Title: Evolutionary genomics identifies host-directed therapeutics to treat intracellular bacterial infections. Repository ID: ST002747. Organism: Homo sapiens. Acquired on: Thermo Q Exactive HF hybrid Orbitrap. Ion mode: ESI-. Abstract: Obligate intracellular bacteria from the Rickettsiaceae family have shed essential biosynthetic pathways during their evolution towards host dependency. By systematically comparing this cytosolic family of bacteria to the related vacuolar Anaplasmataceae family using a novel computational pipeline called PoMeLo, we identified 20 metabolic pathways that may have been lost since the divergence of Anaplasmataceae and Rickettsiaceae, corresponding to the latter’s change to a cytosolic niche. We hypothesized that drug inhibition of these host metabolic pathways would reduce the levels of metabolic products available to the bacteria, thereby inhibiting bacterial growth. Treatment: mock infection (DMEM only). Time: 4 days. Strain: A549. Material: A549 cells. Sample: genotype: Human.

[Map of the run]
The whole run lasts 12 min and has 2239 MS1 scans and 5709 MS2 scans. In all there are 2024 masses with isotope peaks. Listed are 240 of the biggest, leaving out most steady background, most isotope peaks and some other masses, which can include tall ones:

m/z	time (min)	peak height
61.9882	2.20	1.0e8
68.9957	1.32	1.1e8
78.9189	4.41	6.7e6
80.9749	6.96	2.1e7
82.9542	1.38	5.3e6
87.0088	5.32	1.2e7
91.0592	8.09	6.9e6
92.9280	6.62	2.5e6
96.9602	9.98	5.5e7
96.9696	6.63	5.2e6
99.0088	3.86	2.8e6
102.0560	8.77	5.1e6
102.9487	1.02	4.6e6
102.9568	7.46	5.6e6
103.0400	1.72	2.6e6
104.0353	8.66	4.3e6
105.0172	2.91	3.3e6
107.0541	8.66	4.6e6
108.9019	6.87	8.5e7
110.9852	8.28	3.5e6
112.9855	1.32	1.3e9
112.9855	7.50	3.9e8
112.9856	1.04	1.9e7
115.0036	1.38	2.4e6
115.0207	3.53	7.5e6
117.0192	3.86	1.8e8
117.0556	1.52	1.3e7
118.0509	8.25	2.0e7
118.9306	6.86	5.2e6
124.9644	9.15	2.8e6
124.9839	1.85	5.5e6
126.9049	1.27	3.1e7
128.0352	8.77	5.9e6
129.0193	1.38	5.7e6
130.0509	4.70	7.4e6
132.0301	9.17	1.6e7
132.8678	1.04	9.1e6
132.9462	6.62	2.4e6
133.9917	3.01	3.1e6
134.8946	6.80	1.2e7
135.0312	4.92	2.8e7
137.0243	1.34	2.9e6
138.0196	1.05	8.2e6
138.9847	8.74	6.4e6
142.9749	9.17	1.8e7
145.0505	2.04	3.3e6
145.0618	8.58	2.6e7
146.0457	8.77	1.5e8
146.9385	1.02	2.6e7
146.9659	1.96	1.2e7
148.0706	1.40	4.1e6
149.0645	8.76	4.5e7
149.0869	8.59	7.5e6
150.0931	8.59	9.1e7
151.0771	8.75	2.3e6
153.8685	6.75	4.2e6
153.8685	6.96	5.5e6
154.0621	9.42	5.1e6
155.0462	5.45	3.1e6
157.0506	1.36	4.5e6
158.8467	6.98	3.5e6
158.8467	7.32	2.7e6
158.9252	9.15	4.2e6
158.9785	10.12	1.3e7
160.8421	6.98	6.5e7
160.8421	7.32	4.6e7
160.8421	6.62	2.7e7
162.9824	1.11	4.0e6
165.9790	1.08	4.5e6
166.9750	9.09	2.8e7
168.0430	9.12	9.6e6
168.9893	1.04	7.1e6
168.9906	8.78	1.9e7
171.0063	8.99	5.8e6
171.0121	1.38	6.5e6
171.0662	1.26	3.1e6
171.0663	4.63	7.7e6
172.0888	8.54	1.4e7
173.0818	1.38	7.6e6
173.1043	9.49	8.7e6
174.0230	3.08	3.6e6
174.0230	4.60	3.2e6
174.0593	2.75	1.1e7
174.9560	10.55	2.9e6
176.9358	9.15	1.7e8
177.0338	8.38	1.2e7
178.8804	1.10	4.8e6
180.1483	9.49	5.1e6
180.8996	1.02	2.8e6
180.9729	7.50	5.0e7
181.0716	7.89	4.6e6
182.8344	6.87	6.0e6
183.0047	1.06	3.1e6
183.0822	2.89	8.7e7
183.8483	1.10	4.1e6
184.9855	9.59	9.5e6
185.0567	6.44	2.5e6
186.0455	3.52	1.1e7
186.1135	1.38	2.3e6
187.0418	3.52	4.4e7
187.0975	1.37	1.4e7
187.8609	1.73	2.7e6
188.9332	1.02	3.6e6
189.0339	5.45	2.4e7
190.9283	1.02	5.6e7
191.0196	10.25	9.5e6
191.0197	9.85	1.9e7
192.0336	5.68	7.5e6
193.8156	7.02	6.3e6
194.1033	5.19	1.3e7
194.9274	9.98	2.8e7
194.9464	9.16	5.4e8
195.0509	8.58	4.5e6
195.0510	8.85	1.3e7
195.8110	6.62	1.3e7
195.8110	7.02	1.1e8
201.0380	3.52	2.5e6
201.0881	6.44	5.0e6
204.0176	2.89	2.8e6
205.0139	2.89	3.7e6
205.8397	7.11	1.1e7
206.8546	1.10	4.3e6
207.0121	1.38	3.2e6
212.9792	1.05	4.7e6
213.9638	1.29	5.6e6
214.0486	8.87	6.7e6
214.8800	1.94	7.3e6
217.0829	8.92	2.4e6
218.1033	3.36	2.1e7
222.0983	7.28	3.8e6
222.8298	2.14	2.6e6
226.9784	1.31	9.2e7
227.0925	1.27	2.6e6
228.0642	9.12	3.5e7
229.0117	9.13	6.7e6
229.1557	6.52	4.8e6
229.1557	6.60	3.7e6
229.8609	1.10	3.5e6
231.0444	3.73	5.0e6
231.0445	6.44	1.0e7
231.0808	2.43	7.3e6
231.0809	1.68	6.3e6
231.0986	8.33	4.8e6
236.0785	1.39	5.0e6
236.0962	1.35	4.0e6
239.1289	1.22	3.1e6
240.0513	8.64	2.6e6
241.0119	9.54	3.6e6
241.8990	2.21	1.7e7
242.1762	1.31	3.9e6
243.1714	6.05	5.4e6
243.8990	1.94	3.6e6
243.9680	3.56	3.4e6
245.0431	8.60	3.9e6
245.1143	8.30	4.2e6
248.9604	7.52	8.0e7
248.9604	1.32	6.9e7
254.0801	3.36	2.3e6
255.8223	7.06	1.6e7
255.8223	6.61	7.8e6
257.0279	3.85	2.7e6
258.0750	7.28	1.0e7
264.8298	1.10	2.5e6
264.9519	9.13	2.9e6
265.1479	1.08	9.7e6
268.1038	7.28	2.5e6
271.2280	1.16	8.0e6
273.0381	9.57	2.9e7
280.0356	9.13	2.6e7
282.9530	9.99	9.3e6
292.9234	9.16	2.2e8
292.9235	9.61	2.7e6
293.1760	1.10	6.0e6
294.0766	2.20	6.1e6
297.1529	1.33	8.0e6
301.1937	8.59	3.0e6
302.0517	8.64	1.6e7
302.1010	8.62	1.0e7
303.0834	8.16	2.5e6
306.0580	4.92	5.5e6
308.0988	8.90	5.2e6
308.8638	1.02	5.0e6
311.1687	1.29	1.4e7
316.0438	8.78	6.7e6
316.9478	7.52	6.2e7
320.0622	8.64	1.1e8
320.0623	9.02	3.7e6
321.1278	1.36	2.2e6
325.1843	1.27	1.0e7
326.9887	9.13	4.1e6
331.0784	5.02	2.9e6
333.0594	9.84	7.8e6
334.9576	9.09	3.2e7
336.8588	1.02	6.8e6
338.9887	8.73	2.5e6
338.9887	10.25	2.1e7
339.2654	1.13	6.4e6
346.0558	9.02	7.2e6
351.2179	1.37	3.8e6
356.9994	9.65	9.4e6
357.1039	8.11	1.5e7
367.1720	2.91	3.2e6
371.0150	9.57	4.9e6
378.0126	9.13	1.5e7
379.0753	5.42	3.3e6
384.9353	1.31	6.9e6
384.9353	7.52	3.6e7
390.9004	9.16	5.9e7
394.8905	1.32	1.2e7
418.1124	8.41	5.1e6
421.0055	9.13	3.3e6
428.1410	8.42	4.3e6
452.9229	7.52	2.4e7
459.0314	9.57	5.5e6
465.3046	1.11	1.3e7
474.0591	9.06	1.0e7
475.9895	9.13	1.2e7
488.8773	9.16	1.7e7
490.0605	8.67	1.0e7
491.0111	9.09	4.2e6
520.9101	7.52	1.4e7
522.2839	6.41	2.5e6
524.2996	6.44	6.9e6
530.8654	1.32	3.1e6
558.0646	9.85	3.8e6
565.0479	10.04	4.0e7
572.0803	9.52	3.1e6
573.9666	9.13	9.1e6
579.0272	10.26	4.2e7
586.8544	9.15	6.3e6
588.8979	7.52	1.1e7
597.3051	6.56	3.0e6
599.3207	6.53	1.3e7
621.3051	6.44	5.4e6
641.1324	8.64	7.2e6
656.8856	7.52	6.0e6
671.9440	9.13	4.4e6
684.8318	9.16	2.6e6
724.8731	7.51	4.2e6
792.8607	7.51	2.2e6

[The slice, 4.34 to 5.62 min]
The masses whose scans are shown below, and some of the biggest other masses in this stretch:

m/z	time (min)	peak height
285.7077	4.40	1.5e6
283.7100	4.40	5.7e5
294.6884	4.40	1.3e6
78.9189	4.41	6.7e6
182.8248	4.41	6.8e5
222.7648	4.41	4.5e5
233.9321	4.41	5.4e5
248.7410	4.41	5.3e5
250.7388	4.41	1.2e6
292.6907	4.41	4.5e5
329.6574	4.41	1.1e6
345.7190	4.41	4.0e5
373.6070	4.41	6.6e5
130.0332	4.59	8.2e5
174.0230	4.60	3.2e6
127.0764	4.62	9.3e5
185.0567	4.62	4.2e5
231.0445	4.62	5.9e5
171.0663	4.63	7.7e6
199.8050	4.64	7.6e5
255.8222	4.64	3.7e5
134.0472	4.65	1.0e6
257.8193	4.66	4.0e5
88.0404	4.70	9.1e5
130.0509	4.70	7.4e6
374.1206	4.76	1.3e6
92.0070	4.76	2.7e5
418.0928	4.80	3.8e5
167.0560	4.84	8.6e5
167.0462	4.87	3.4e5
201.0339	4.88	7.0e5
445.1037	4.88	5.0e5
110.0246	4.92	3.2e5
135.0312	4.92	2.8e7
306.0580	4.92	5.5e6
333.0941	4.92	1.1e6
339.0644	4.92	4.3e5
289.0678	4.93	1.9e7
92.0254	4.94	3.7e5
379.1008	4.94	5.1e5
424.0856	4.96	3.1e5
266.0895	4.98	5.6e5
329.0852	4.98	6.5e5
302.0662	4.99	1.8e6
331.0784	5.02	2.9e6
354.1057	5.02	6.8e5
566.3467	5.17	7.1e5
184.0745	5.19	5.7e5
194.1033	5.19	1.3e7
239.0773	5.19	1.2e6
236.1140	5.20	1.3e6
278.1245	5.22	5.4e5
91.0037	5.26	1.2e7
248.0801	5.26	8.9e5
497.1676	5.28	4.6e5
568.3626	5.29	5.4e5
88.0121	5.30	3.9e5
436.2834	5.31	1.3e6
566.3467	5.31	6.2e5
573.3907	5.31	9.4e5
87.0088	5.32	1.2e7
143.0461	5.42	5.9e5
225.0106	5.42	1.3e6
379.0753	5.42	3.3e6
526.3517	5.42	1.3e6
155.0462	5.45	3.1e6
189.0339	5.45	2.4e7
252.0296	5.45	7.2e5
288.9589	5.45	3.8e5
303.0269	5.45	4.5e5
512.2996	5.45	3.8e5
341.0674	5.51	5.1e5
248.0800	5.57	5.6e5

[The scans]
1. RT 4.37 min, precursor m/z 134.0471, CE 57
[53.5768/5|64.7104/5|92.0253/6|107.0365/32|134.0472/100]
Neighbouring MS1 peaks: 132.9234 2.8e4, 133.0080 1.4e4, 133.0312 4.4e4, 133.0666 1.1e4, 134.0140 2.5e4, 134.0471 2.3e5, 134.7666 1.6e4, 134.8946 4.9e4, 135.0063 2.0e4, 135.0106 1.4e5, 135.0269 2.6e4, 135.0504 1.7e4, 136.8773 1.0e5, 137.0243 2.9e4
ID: Likely Adenine, Nc1nc[nH]c2ncnc1-2 (C5H5N5, [M-H]-).
Ranked candidates for C5H5N5 [M-H]-: 0.76 Adenine, Nc1nc[nH]c2ncnc1-2; 0.24 not listed
Fragment ions: 92.0253 C4H2N3-; 107.0365 C4H3N4-; 134.0472 C5H4N5- precursor

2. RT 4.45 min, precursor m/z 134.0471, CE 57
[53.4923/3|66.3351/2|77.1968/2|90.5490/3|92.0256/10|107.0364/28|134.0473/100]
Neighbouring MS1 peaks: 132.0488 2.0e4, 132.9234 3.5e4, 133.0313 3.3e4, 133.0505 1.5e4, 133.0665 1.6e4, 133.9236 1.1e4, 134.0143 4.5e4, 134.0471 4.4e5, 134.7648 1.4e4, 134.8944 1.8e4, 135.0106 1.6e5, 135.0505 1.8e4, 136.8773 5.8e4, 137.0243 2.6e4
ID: Likely Adenine, Nc1nc[nH]c2ncnc1-2 (C5H5N5, [M-H]-).
Ranked candidates for C5H5N5 [M-H]-: 0.80 Adenine, Nc1nc[nH]c2ncnc1-2; 0.04 3H-imidazo[4,5-b]pyrazin-5-amine, Nc1cnc2nc[nH]c2n1; 0.04 2-Aminopurine, Nc1ncc2[nH]cnc2n1; 0.12 not listed
Fragment ions: 92.0256 C4H2N3-; 107.0364 C4H3N4-; 134.0473 C5H4N5- precursor

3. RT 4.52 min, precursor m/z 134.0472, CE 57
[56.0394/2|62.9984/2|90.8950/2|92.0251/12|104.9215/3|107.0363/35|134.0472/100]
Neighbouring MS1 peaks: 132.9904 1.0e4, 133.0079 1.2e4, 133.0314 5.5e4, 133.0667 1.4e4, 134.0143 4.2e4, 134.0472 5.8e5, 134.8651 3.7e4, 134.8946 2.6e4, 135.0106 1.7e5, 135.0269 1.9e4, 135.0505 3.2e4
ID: [M-H]- of C5H5N5; best candidate, uncertain: Adenine, Nc1nc[nH]c2ncnc1-2.
Ranked candidates for C5H5N5 [M-H]-: 0.62 Adenine, Nc1nc[nH]c2ncnc1-2; 0.04 1H-Pyrazolo[3,4-d]pyrimidin-4-amine, Nc1ncnc2[nH]ncc12; 0.34 not listed
Fragment ions: 92.0251 C4H2N3-; 107.0363 C4H3N4-; 134.0472 C5H4N5- precursor

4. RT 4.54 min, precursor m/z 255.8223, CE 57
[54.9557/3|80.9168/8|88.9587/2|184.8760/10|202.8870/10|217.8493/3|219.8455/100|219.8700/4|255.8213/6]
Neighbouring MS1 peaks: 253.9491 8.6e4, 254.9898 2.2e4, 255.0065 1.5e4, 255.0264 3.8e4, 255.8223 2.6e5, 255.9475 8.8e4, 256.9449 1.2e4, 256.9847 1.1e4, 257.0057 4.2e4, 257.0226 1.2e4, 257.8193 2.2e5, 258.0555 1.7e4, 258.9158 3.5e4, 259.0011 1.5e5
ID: Likely inorganic or metal-containing ion.

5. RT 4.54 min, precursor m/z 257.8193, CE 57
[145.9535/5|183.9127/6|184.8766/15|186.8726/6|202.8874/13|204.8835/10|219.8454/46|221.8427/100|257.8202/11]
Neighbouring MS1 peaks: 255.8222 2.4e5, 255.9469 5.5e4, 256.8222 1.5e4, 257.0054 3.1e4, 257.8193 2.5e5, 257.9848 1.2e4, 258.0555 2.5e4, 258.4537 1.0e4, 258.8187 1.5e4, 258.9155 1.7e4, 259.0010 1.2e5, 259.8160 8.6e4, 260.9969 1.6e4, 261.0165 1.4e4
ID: Likely inorganic or metal-containing ion.

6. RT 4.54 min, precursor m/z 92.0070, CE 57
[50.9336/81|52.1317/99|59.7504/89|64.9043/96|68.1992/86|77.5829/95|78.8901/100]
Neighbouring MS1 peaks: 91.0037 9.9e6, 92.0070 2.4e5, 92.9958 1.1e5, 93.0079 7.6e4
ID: Tentative composition C2H3O4-. What was isolated is the M+1 isotope of that ion.

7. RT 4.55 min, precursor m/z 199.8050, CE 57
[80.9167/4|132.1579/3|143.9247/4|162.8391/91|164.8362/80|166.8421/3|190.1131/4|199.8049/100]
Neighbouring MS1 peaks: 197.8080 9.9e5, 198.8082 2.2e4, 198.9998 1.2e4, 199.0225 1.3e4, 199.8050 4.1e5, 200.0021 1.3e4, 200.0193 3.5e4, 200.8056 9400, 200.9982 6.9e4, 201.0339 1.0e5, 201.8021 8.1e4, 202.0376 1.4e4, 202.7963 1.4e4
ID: Likely inorganic or metal-containing ion. A better scan would help confirm this.

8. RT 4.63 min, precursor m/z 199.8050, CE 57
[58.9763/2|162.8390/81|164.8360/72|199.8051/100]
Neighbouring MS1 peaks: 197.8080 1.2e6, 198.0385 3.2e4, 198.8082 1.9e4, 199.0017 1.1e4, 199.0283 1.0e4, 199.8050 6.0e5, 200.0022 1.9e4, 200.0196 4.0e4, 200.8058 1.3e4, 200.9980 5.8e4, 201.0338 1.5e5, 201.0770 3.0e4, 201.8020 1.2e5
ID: Likely inorganic or metal-containing ion. A better scan would help confirm this.

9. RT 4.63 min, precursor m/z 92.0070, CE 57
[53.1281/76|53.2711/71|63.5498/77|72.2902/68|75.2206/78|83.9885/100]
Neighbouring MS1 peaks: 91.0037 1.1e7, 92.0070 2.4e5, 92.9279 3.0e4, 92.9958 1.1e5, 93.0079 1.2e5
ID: Tentative composition C2H3O4-. What was isolated is the M+1 isotope of that ion.

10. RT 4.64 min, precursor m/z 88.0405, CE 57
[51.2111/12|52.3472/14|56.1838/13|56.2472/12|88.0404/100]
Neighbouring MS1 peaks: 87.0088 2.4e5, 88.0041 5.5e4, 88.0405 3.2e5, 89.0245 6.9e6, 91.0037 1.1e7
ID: Tentative composition C3H6NO2-. May be an in-source fragment.

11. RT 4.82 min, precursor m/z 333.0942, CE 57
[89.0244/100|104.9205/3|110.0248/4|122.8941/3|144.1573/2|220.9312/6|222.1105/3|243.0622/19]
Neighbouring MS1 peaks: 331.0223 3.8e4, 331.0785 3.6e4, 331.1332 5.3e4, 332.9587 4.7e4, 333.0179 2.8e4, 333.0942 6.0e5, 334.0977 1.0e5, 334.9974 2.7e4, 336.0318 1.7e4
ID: Tentative composition C12H17N2O9-.
Fragment ions: 89.0244 C3H5O3-; 243.0622 C9H11N2O6-

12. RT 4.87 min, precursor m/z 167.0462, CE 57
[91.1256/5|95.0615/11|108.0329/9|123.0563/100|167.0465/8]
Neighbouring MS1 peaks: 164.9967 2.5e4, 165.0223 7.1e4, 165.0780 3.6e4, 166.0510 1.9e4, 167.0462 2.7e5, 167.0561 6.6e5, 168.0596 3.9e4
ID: Likely formula C7H8N2O3 ([M-H]-, ion C7H7N2O3-).
Fragment ions: 95.0615 C5H7N2-; 123.0563 C6H7N2O-; 167.0465 C7H7N2O3- precursor

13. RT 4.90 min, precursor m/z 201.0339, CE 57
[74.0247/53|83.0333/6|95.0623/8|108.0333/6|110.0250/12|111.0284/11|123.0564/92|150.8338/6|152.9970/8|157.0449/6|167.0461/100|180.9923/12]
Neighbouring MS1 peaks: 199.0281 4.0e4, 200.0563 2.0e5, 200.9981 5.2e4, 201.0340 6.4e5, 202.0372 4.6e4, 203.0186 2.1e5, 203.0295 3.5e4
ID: Likely formula C7H10N2O3S ([M-H]-, ion C7H9N2O3S-). Class: Carboxylic acids and derivatives.
Fragment ions: 74.0247 C2H4NO2-; 95.0623 C5H7N2-; 110.0250 C5H4NO2-; 123.0564 C6H7N2O-; 157.0449 C6H9N2OS-; 167.0461 C7H7N2O3-

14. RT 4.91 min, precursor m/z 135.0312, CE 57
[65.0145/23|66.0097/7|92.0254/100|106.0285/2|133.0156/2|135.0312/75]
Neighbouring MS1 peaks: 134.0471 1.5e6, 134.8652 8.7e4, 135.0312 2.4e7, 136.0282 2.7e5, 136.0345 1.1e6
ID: Composition C5H3N4O-; not identified further. Class: Imidazopyrimidines.
Fragment ions: 65.0145 C3HN2-; 92.0254 C4H2N3-; 135.0312 C5H3N4O- precursor

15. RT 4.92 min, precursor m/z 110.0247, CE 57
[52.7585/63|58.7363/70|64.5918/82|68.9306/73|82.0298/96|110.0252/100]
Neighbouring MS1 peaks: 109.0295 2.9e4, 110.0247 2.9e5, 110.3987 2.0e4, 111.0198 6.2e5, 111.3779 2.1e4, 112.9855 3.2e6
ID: Composition C5H4NO2-; not identified further. A better scan would help confirm this. Much of the strong signal is not assigned to this ion.

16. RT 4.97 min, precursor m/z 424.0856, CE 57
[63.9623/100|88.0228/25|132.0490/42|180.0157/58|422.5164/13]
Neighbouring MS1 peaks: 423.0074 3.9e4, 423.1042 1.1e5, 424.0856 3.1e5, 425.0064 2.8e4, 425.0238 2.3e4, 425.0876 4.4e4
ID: Ranked ion formulas (unconfirmed): C23H19FNO2S2- 0.27; C14H22N3O8S2- 0.10.

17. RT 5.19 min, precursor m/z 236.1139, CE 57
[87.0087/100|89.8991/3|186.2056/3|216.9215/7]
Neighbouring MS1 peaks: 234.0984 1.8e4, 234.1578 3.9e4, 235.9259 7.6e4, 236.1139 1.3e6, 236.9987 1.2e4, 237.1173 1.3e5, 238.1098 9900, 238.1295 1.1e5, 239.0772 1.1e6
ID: Composition C9H18NO6-; not identified further.
Fragment ions: 87.0087 C3H3O3-

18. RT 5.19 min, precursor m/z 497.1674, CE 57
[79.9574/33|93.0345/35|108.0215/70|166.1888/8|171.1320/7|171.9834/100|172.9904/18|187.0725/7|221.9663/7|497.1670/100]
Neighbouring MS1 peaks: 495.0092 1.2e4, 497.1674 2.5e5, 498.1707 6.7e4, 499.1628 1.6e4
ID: Likely formula C24H34O7S2 ([M-H]-, ion C24H33O7S2-). Class: Benzene and substituted derivatives.
Ranked candidates for C24H34O7S2 [M-H]-: 0.22 4-dodecyl-2-(4-sulfophenoxy)benzenesulfonic acid, CCCCCCCCCCCCc1ccc(S(=O)(=O)O)c(Oc2ccc(S(=O)(=O)O)cc2)c1; 0.07 2-dodecyl-4-(4-sulfophenoxy)benzenesulfonic acid, CCCCCCCCCCCCc1cc(Oc2ccc(S(=O)(=O)O)cc2)ccc1S(=O)(=O)O; 0.07 2-dodecyl-6-(4-sulfophenoxy)benzenesulfonic acid, CCCCCCCCCCCCc1cccc(Oc2ccc(S(=O)(=O)O)cc2)c1S(=O)(=O)O; 0.05 2-dodecyl-3-(2-sulfophenoxy)benzenesulfonic acid, CCCCCCCCCCCCc1c(Oc2ccccc2S(=O)(=O)O)cccc1S(=O)(=O)O; 0.04 5-dodecyl-2-(4-sulfophenoxy)benzenesulfonic acid, CCCCCCCCCCCCc1ccc(Oc2ccc(S(=O)(=O)O)cc2)c(S(=O)(=O)O)c1; 0.55 not listed
Fragment ions: 93.0345 C6H5O-; 108.0215 C6H4O2-•; 171.9834 C6H4O4S-•; 172.9904 C6H5O4S-; 497.1670 C24H33O7S2- precursor

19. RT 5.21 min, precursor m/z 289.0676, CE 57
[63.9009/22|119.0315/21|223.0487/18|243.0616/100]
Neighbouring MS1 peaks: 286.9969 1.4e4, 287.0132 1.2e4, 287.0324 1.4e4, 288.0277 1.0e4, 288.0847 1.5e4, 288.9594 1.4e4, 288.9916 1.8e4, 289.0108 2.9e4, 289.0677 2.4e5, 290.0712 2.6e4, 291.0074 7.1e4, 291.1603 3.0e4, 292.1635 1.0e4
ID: Composition C10H13N2O8-; not identified further.
Fragment ions: 243.0616 C9H11N2O6-

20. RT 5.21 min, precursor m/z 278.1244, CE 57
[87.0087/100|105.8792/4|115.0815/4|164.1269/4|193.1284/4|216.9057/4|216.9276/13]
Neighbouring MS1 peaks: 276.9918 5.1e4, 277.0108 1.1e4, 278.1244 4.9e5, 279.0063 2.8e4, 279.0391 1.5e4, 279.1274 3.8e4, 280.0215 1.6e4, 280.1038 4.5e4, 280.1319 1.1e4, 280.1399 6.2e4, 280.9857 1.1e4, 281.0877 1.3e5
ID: Composition C11H20NO7-; not identified further.
Fragment ions: 87.0087 C3H3O3-

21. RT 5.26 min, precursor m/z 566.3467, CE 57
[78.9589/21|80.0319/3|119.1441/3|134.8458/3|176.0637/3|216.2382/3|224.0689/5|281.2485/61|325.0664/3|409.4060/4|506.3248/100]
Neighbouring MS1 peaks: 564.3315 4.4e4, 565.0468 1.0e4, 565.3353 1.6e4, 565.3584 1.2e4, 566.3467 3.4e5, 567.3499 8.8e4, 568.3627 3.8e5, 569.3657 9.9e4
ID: Fragments are those of a lysophosphatidylcholine. Mass fits LPC 18:1, C26H52NO7P, as [M+HCOO]-.
Fragment ions: 78.9589 O3P-; 224.0689 C7H15NO5P-; 281.2485 C18H33O2-; 506.3248 C25H49NO7P-

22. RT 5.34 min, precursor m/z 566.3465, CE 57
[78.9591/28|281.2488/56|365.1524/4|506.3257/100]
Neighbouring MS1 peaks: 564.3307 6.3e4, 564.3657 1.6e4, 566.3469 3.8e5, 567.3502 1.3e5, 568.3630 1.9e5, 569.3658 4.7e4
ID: Likely formula C26H52NO7P ([M+HCOO]-, ion C27H53NO9P-).
Fragment ions: 78.9591 O3P-; 281.2488 C18H33O2-; 506.3257 C25H49NO7P-

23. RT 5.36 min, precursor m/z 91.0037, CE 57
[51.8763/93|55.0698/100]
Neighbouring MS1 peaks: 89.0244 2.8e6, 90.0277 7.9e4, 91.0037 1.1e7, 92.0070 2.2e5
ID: Tentative composition C2H3O4-. A better scan would help confirm this. Much of the strong signal is not assigned to this ion.

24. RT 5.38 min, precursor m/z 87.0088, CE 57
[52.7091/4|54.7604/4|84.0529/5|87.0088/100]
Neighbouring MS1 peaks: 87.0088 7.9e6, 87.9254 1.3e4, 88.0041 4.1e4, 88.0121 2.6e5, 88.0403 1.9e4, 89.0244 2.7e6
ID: Composition C3H3O3-; not identified further. A better scan would help confirm this.

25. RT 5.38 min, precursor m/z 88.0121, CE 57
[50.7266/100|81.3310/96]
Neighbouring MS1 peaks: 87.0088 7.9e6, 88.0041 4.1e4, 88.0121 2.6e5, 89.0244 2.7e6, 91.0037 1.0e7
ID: Tentative composition C3H3O3-. What was isolated is the M+1 isotope of that ion.

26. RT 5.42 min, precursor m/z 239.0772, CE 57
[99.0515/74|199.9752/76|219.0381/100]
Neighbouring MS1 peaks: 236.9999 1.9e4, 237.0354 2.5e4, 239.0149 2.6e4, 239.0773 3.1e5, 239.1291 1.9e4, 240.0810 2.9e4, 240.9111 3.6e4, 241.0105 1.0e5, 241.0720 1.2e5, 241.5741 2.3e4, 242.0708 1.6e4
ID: Tentative composition C8H15O8-. Much of the strong signal is not assigned to this ion.

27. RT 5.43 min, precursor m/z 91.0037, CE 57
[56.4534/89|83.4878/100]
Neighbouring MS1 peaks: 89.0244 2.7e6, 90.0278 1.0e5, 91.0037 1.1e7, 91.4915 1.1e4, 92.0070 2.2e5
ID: Tentative composition C2H3O4-. A better scan would help confirm this. Much of the strong signal is not assigned to this ion.

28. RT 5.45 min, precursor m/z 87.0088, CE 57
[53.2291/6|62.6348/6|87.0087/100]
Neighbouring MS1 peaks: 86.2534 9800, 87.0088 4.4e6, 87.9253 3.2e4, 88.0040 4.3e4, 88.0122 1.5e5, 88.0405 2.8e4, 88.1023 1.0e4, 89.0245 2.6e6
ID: Composition C3H3O3-; not identified further. A better scan would help confirm this.

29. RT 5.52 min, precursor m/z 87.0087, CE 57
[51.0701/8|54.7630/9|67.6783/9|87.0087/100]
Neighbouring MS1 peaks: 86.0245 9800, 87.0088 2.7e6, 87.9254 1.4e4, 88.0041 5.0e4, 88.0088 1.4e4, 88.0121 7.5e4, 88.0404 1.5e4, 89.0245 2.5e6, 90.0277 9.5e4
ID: Composition C3H3O3-; not identified further. A better scan would help confirm this.

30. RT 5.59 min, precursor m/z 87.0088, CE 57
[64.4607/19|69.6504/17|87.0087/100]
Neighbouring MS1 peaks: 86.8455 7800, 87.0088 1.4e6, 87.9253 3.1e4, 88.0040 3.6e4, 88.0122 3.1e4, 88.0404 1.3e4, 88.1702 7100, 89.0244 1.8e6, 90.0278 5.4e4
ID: Composition C3H3O3-; not identified further. A better scan would help confirm this.

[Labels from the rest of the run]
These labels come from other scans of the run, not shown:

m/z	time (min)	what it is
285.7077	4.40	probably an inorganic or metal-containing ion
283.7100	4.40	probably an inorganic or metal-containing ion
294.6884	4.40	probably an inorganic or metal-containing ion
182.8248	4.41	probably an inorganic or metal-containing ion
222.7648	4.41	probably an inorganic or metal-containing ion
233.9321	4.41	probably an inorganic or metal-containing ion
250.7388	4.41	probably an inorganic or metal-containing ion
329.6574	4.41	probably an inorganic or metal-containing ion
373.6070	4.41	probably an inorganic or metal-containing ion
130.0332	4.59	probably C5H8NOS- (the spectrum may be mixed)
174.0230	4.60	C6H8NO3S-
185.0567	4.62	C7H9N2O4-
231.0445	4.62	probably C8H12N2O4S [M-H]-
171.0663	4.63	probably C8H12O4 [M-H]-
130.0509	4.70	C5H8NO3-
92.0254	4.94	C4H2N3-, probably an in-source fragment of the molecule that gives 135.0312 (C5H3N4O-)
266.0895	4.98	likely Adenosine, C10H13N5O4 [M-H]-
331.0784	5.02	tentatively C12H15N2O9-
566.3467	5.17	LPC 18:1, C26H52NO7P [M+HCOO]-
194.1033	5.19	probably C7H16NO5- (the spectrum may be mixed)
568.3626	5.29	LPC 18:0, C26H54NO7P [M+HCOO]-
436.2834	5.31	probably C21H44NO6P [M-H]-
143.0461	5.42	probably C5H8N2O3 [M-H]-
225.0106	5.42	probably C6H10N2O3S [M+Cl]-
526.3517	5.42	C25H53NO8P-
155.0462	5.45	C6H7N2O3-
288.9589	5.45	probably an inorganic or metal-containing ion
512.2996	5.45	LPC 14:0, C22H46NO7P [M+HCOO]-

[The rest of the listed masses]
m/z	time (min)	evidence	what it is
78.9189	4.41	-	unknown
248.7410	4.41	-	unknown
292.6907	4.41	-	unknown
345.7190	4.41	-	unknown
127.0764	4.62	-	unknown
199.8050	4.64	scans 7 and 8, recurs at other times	probably an inorganic or metal-containing ion (perhaps background, or a peak's tail)
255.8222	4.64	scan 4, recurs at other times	probably an inorganic or metal-containing ion (perhaps background, or a peak's tail)
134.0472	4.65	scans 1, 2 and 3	likely Adenine, C5H5N5 [M-H]-
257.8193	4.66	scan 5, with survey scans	probably an isotope peak of 255.8222
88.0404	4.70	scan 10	tentatively C3H6NO2-
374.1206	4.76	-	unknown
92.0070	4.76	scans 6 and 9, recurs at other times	perhaps an isotope peak of C2H3O4- (perhaps background, or a peak's tail)
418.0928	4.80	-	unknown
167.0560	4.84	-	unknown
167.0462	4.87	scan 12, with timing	C7H7N2O3-, probably an in-source fragment of the molecule that gives 201.0339 (C7H10N2O3S)
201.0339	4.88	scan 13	probably C7H10N2O3S [M-H]-
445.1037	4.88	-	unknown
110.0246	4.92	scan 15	probably C5H4NO2- (the spectrum may be mixed)
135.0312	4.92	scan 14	C5H3N4O-
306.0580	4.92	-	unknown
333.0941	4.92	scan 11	tentatively C12H17N2O9-
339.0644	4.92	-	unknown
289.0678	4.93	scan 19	C10H13N2O8-
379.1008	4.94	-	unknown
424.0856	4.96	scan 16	unknown
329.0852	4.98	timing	probably [M+NO3]- of the molecule that gives 266.0895 (likely Adenosine)
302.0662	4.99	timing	probably [M+Cl]- of the molecule that gives 266.0895 (likely Adenosine)
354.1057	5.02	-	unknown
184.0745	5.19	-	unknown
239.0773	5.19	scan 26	tentatively C8H15O8- (the spectrum may be mixed)
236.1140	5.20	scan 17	C9H18NO6-
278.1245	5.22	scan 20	C11H20NO7-
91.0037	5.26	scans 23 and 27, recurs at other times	tentatively C2H3O4- (the spectrum may be mixed) (perhaps background, or a peak's tail)
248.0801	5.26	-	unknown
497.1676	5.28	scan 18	probably C24H34O7S2 [M-H]-
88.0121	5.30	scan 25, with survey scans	probably an isotope peak of 87.0088
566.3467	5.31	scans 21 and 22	LPC 18:1, C26H52NO7P [M+HCOO]-
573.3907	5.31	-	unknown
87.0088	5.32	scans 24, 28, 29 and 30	probably C3H3O3-
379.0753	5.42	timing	probably [2M-H]- of the molecule that gives 225.0106 (C6H10N2O3S)
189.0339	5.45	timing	probably [M-H]- of the molecule that gives 225.0106 (C6H10N2O3S)
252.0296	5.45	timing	probably [M+NO3]- of the molecule that gives 225.0106 (C6H10N2O3S)
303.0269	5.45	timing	probably [M+CF3COO]- of the molecule that gives 225.0106 (C6H10N2O3S)
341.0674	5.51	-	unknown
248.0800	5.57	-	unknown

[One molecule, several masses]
- At 4.88 min, 2 masses probably come from one molecule, C7H10N2O3S: 201.0339 [M-H]- and 167.0462 fragment.
- At 4.98 min, 3 masses probably come from one molecule, likely Adenosine (C10H13N5O4): 266.0895 [M-H]-, 302.0662 [M+Cl]- and 329.0852 [M+NO3]-.
- At 5.42 min, 5 masses probably come from one molecule, C6H10N2O3S: 225.0106 [M+Cl]-, 189.0339 [M-H]-, 252.0296 [M+NO3]-, 303.0269 [M+CF3COO]- and 379.0753 [2M-H]-.